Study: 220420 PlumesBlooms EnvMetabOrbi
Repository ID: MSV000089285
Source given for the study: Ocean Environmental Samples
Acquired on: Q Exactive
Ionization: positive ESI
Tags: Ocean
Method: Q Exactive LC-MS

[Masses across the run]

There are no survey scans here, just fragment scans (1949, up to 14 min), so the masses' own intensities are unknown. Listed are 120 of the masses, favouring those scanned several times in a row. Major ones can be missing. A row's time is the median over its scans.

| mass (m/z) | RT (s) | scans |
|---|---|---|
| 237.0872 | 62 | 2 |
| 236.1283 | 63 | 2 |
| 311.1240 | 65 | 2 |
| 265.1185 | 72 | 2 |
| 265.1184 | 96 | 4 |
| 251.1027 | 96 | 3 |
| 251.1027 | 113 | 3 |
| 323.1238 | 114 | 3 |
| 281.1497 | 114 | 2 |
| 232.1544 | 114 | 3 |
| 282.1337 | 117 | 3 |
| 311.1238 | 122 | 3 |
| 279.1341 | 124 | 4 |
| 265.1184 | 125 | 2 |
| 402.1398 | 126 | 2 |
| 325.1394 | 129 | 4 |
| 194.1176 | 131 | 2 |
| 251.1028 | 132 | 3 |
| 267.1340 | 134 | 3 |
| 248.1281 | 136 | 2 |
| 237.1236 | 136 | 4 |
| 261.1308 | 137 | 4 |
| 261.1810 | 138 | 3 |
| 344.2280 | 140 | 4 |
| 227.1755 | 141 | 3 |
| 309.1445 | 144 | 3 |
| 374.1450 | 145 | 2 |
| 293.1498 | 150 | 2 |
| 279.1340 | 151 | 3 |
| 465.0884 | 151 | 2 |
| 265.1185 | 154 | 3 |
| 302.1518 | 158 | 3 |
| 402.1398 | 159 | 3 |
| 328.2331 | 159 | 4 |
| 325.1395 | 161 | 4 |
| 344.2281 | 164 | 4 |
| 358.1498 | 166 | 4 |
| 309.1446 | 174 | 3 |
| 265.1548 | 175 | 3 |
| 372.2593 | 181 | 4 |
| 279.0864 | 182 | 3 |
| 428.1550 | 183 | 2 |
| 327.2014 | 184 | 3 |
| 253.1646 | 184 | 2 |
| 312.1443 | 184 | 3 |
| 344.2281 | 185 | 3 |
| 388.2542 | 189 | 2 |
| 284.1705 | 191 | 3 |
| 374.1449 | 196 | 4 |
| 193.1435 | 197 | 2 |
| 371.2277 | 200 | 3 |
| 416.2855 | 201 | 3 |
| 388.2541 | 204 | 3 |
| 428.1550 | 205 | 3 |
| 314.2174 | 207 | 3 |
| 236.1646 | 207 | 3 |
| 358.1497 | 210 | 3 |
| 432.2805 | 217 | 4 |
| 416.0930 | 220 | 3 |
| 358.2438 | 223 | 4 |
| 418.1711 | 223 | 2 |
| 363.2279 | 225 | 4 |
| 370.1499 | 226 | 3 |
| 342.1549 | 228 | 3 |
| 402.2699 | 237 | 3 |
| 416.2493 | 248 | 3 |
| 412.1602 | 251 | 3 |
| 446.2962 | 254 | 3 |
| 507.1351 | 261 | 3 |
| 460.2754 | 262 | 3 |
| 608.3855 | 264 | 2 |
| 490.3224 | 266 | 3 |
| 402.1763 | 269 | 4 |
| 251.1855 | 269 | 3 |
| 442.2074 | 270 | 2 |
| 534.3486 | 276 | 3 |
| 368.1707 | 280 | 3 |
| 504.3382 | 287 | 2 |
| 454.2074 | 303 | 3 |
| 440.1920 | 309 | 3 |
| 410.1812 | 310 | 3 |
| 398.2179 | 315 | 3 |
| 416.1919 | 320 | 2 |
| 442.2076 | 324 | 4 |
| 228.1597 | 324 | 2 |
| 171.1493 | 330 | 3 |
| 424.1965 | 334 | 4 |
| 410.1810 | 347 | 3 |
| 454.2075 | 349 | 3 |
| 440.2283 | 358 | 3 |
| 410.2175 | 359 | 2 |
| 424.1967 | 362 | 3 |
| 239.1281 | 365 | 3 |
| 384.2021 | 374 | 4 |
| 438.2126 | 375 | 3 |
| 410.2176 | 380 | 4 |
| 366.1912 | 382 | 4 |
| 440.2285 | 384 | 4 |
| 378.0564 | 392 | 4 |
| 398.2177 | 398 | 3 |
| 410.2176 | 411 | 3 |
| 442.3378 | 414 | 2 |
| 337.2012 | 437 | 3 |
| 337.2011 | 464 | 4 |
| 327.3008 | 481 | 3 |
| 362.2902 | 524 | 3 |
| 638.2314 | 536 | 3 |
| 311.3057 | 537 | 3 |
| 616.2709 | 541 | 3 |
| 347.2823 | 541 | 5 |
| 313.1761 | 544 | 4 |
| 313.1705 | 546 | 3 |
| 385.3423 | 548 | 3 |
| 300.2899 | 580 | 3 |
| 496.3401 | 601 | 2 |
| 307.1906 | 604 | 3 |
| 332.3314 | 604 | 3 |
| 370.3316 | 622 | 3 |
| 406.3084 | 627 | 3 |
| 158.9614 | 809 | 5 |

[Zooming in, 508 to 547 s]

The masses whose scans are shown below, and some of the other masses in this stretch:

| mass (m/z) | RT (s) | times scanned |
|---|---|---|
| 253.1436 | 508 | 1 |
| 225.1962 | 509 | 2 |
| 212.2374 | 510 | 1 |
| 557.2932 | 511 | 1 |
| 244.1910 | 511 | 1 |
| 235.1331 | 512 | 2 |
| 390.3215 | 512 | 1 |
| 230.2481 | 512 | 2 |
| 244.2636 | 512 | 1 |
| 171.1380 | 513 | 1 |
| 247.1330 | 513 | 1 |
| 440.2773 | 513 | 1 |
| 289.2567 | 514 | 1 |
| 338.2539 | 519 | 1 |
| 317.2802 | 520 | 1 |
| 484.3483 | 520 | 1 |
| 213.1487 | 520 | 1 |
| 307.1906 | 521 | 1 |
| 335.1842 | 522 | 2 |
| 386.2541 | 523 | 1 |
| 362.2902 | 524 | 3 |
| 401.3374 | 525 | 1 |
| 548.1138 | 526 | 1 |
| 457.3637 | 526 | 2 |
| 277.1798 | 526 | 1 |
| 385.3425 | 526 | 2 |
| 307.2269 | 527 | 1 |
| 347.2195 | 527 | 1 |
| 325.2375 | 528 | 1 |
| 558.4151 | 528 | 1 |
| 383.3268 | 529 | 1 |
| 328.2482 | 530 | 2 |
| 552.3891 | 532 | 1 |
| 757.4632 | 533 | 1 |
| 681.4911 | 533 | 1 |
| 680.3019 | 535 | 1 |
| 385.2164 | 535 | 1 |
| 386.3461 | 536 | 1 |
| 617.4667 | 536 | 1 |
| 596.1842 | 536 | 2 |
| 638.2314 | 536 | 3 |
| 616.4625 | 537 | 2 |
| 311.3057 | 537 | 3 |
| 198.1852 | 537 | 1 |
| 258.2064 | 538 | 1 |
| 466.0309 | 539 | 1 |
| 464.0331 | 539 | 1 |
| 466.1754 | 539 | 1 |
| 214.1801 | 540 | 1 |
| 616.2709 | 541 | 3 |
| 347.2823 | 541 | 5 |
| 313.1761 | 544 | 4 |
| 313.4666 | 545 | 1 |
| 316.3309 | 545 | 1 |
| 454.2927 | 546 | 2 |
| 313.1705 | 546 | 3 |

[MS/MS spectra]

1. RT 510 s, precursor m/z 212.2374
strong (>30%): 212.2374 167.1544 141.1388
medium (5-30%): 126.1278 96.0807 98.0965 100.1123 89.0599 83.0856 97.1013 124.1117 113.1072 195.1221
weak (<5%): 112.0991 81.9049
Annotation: The ion is C14H30N+.

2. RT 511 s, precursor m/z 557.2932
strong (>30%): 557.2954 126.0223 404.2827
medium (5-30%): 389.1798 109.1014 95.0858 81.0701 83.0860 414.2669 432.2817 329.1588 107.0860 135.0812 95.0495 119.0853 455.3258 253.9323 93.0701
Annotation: Fragment formulas: 404.2827 C21H42NO4S+, 126.0223 C2H8NO3S+, 109.1014 C8H13+. Ion C24H49N2O8S2+, likely [M+H]+ of C24H48N2O8S2; structure open. Estimated probability 0.73.
Candidates for C24H48N2O8S2 [M+H]+, with the chance of each:
- O=C(CCCCCCCCCCCCCCCCCCC(=O)NCCS(=O)(=O)O)NCCS(=O)(=O)O (in silico) 0.10
- other 0.90

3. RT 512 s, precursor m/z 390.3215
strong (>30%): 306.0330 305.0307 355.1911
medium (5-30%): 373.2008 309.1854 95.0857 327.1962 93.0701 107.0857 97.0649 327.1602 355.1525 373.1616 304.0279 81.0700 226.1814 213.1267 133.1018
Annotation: Fragments with one fitting formula: 107.0857 C8H11+, 97.0649 C6H9O+, 95.0857 C7H11+, 93.0701 C7H9+, 81.0700 C6H9+.

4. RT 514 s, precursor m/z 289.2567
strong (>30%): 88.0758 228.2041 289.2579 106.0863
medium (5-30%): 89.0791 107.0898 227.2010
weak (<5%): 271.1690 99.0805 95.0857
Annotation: Fragments with one fitting formula: 88.0758 C4H10NO+.

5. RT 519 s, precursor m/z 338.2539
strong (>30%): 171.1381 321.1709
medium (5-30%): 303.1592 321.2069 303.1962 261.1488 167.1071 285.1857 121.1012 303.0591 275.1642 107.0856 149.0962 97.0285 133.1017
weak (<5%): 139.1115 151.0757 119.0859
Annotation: Ion C16H36NO6+, likely [M+NH4]+ of C16H32O6; structure open. Estimated probability 0.95. Likely class: Fatty Acyls.
Candidates for C16H32O6 [M+NH4]+, with the chance of each:
- 2-[2-[2-(2-hydroxyethoxy)ethoxy]ethoxy]ethyl octanoate, CCCCCCCC(=O)OCCOCCOCCOCCO 0.27
- other 0.73

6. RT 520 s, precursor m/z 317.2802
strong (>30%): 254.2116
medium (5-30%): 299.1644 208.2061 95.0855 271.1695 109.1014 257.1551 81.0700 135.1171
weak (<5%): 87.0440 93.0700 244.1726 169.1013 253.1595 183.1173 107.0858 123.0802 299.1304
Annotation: Best ion formula, uncertain: C17H37N2O3+. Another ion of the same compound would help confirm this. Estimated probability 0.58.

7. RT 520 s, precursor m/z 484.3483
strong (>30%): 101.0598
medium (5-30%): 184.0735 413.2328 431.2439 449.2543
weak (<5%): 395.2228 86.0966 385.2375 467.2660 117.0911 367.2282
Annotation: Ion C23H50NO9+, likely [M+NH4]+ of C23H46O9; structure open. Estimated probability 0.91.

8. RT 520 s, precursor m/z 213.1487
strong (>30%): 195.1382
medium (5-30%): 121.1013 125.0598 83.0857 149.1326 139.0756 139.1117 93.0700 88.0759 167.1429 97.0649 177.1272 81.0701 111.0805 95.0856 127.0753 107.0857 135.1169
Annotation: Assigned ions: 195.1382 C12H19O2+, 149.1326 C11H17+, 139.0756 C8H11O2+, 125.0598 C7H9O2+, 121.1013 C9H13+, 83.0857 C6H11+. Ion C12H21O3+, likely [M+H]+ of C12H20O3; structure open. Estimated probability 0.95.

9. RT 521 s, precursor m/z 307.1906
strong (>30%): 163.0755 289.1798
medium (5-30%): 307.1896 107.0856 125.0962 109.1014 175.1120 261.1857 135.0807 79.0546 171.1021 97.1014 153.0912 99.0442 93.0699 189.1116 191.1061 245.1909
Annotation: Assigned product ions: 289.1798 C18H25O3+, 175.1120 C12H15O+, 163.0755 C10H11O2+, 125.0962 C8H13O+, 109.1014 C8H13+, 107.0856 C8H11+. A weak lead: FA 18:5;O2, C18H26O4, [M+H]+. Estimated probability 0.57.

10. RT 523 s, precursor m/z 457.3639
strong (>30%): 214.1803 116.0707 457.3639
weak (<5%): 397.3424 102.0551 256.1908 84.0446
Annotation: Fragment formulas: 397.3424 C23H45N2O3+, 214.1803 C12H24NO2+, 116.0707 C5H10NO2+, 102.0551 C4H8NO2+. Best ion formula, uncertain: C25H49N2O5+. Estimated probability 0.81.

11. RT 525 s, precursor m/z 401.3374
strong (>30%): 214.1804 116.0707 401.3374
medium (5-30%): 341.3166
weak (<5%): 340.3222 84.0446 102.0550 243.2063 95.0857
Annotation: Assigned product ions: 214.1804 C12H24NO2+, 116.0707 C5H10NO2+. Ion C22H45N2O4+, likely [M+H]+ of C22H44N2O4; structure open. Estimated probability 0.97.

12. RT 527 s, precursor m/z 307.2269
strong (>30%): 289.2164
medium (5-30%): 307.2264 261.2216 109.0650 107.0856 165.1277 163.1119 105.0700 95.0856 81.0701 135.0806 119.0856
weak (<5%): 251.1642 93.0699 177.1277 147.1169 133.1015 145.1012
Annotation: Peaks explained: 289.2164 C19H29O2+, 261.2216 C18H29O+, 165.1277 C11H17O+, 163.1119 C11H15O+, 109.0650 C7H9O+, 107.0856 C8H11+. The ion is C19H31O3+. Estimated probability 1.00.

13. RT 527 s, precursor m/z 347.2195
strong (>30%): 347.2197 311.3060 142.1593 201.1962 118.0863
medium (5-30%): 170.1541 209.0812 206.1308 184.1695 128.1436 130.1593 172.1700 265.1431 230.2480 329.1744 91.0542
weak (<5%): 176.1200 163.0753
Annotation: The ion is C19H32NaO4+. Another ion of the same compound would help confirm this. Some main peaks are unassigned, so the spectrum may be mixed.

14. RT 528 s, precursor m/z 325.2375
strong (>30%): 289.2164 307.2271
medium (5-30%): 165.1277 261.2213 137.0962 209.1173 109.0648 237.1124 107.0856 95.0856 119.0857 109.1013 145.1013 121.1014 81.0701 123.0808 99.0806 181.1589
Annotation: Fragments: 307.2271 C19H31O3+, 289.2164 C19H29O2+, 261.2213 C18H29O+, 165.1277 C11H17O+, 137.0962 C9H13O+, 109.0648 C7H9O+. Level 3: related to FA 18:2;O, with +CO (+27.9949 Da). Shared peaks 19, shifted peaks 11. Ion C19H33O4+, neutral C19H32O4. The formula is firmer than the structure.

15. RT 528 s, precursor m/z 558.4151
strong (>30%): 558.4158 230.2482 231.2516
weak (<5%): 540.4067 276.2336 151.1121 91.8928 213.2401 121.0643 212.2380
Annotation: Assigned ions: 540.4067 C34H54NO4+, 230.2482 C14H32NO+. The ion is C34H56NO5+. Estimated probability 0.91.

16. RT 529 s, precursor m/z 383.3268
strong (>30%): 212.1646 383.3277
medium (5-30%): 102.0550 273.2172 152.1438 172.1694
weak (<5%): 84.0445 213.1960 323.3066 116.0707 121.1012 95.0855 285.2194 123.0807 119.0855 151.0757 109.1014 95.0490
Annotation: Fragments: 273.2172 C14H29N2O3+, 212.1646 C12H22NO2+, 102.0550 C4H8NO2+. Ion C22H43N2O3+, likely [M+H]+ of C22H42N2O3; structure open. Estimated probability 0.81.

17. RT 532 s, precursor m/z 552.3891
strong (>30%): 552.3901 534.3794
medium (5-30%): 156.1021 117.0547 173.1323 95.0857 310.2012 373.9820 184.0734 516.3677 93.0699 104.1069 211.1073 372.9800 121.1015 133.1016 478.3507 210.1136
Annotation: Assigned ions: 534.3794 C31H52NO6+, 173.1323 C13H17+, 156.1021 C8H14NO2+, 117.0547 C5H9O3+. Best ion formula, uncertain: C31H54NO7+. Estimated probability 0.77.

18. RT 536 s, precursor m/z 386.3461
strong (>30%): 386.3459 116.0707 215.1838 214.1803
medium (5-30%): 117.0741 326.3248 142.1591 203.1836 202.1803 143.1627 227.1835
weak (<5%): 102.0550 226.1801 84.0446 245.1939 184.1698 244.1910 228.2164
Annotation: Best ion formula, uncertain: C22H45N2O3+. The selected precursor is its M+1 isotope peak. Estimated probability 0.65.

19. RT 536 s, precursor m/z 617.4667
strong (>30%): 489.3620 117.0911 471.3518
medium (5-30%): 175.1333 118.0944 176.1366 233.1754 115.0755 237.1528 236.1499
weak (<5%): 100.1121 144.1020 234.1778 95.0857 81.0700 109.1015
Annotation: Best ion formula, uncertain: C30H66NO11+. The selected precursor is its M+1 isotope peak.

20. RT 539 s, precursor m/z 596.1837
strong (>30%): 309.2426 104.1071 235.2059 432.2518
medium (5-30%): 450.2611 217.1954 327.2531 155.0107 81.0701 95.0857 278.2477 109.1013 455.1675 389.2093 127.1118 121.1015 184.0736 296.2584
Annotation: Fragments with one fitting formula: 127.1118 C8H15O+, 109.1013 C8H13+, 104.1071 C5H14NO+, 95.0857 C7H11+, 81.0701 C6H9+. Commonly read as 104.1071 (choline), though other structures fit.

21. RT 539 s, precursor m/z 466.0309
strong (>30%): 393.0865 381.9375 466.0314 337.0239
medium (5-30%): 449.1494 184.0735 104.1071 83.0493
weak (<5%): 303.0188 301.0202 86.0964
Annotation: Fragments with one fitting formula: 104.1071 C5H14NO+, 83.0493 C5H7O+.

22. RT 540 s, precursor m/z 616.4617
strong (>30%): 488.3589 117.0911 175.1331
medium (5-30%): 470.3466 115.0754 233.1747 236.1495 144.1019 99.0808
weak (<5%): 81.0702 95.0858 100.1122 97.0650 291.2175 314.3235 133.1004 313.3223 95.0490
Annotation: Peaks explained: 175.1331 C9H19O3+, 117.0911 C6H13O2+. Best ion formula, uncertain: C30H66NO11+. Estimated probability 0.82.

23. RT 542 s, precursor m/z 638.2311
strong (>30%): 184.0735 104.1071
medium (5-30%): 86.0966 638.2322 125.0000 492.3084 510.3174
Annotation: Fragments with one fitting formula: 104.1071 C5H14NO+, 86.0966 C5H12N+. Commonly read as 104.1071 (choline), though other structures fit.

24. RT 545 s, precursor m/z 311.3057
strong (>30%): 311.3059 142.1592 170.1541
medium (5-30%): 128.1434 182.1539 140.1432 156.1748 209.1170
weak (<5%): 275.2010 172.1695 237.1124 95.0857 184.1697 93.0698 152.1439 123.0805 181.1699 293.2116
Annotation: Ion C19H39N2O+, likely [M+H]+ of C19H38N2O; structure open. This scan alone may not settle the call. Estimated probability 0.84.

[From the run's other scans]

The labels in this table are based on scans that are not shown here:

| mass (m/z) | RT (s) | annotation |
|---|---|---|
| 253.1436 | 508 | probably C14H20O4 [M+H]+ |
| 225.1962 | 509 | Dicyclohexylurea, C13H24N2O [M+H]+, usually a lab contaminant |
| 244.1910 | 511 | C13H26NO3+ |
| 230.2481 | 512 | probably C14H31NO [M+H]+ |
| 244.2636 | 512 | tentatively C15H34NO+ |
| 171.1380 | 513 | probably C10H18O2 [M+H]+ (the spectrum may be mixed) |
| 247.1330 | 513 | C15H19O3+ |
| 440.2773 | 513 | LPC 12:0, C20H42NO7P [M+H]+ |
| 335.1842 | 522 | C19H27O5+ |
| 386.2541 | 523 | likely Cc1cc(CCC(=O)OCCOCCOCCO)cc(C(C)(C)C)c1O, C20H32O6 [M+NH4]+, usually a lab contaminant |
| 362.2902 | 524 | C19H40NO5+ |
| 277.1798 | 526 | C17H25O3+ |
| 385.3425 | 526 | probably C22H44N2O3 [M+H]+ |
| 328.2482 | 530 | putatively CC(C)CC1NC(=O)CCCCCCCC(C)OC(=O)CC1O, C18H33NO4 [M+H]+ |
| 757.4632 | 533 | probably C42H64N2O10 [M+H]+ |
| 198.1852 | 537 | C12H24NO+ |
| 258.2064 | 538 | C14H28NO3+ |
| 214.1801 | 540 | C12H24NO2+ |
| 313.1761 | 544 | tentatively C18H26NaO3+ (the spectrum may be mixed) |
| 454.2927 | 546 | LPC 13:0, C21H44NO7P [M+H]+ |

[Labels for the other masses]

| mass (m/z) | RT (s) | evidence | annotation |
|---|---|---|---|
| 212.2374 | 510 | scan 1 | probably C14H30N+ |
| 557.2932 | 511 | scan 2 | probably C24H48N2O8S2 [M+H]+ |
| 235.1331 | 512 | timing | probably [M+H-H2O]+ of the molecule that gives 253.1436 (C14H20O4) |
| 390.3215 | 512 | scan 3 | not assigned |
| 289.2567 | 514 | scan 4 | not assigned |
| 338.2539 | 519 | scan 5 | probably C16H32O6 [M+NH4]+ |
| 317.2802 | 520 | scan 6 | tentatively C17H37N2O3+ |
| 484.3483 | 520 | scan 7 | probably C23H46O9 [M+NH4]+ |
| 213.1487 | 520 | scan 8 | probably C12H20O3 [M+H]+ |
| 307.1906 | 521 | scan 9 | tentatively FA 18:5;O2, C18H26O4 [M+H]+ |
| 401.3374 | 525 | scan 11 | probably C22H44N2O4 [M+H]+ |
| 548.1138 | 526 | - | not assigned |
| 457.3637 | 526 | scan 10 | tentatively C25H49N2O5+ |
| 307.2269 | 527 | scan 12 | C19H31O3+ |
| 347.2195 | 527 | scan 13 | probably C19H32NaO4+ (the spectrum may be mixed) |
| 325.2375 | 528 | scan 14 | C19H33O4+ |
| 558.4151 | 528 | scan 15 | C34H56NO5+ |
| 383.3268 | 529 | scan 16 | probably C22H42N2O3 [M+H]+ |
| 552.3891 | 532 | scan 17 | tentatively C31H54NO7+ |
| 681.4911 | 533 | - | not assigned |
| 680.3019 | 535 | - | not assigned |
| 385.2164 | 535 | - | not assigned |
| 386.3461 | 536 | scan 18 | perhaps an isotope peak of C22H45N2O3+ |
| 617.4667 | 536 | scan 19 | perhaps an isotope peak of C30H66NO11+ |
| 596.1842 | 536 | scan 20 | not assigned |
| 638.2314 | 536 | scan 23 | not assigned |
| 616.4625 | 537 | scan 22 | tentatively C30H66NO11+ |
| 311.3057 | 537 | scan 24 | probably C19H38N2O [M+H]+ |
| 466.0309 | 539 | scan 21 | not assigned |
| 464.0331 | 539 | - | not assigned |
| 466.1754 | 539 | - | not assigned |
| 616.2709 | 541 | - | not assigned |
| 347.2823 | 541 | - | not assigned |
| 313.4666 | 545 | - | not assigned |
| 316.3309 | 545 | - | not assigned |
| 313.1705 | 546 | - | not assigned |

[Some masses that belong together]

- At 508 s, 2 masses probably come from one molecule, C14H20O4: 253.1436 [M+H]+ and 235.1331 [M+H-H2O]+.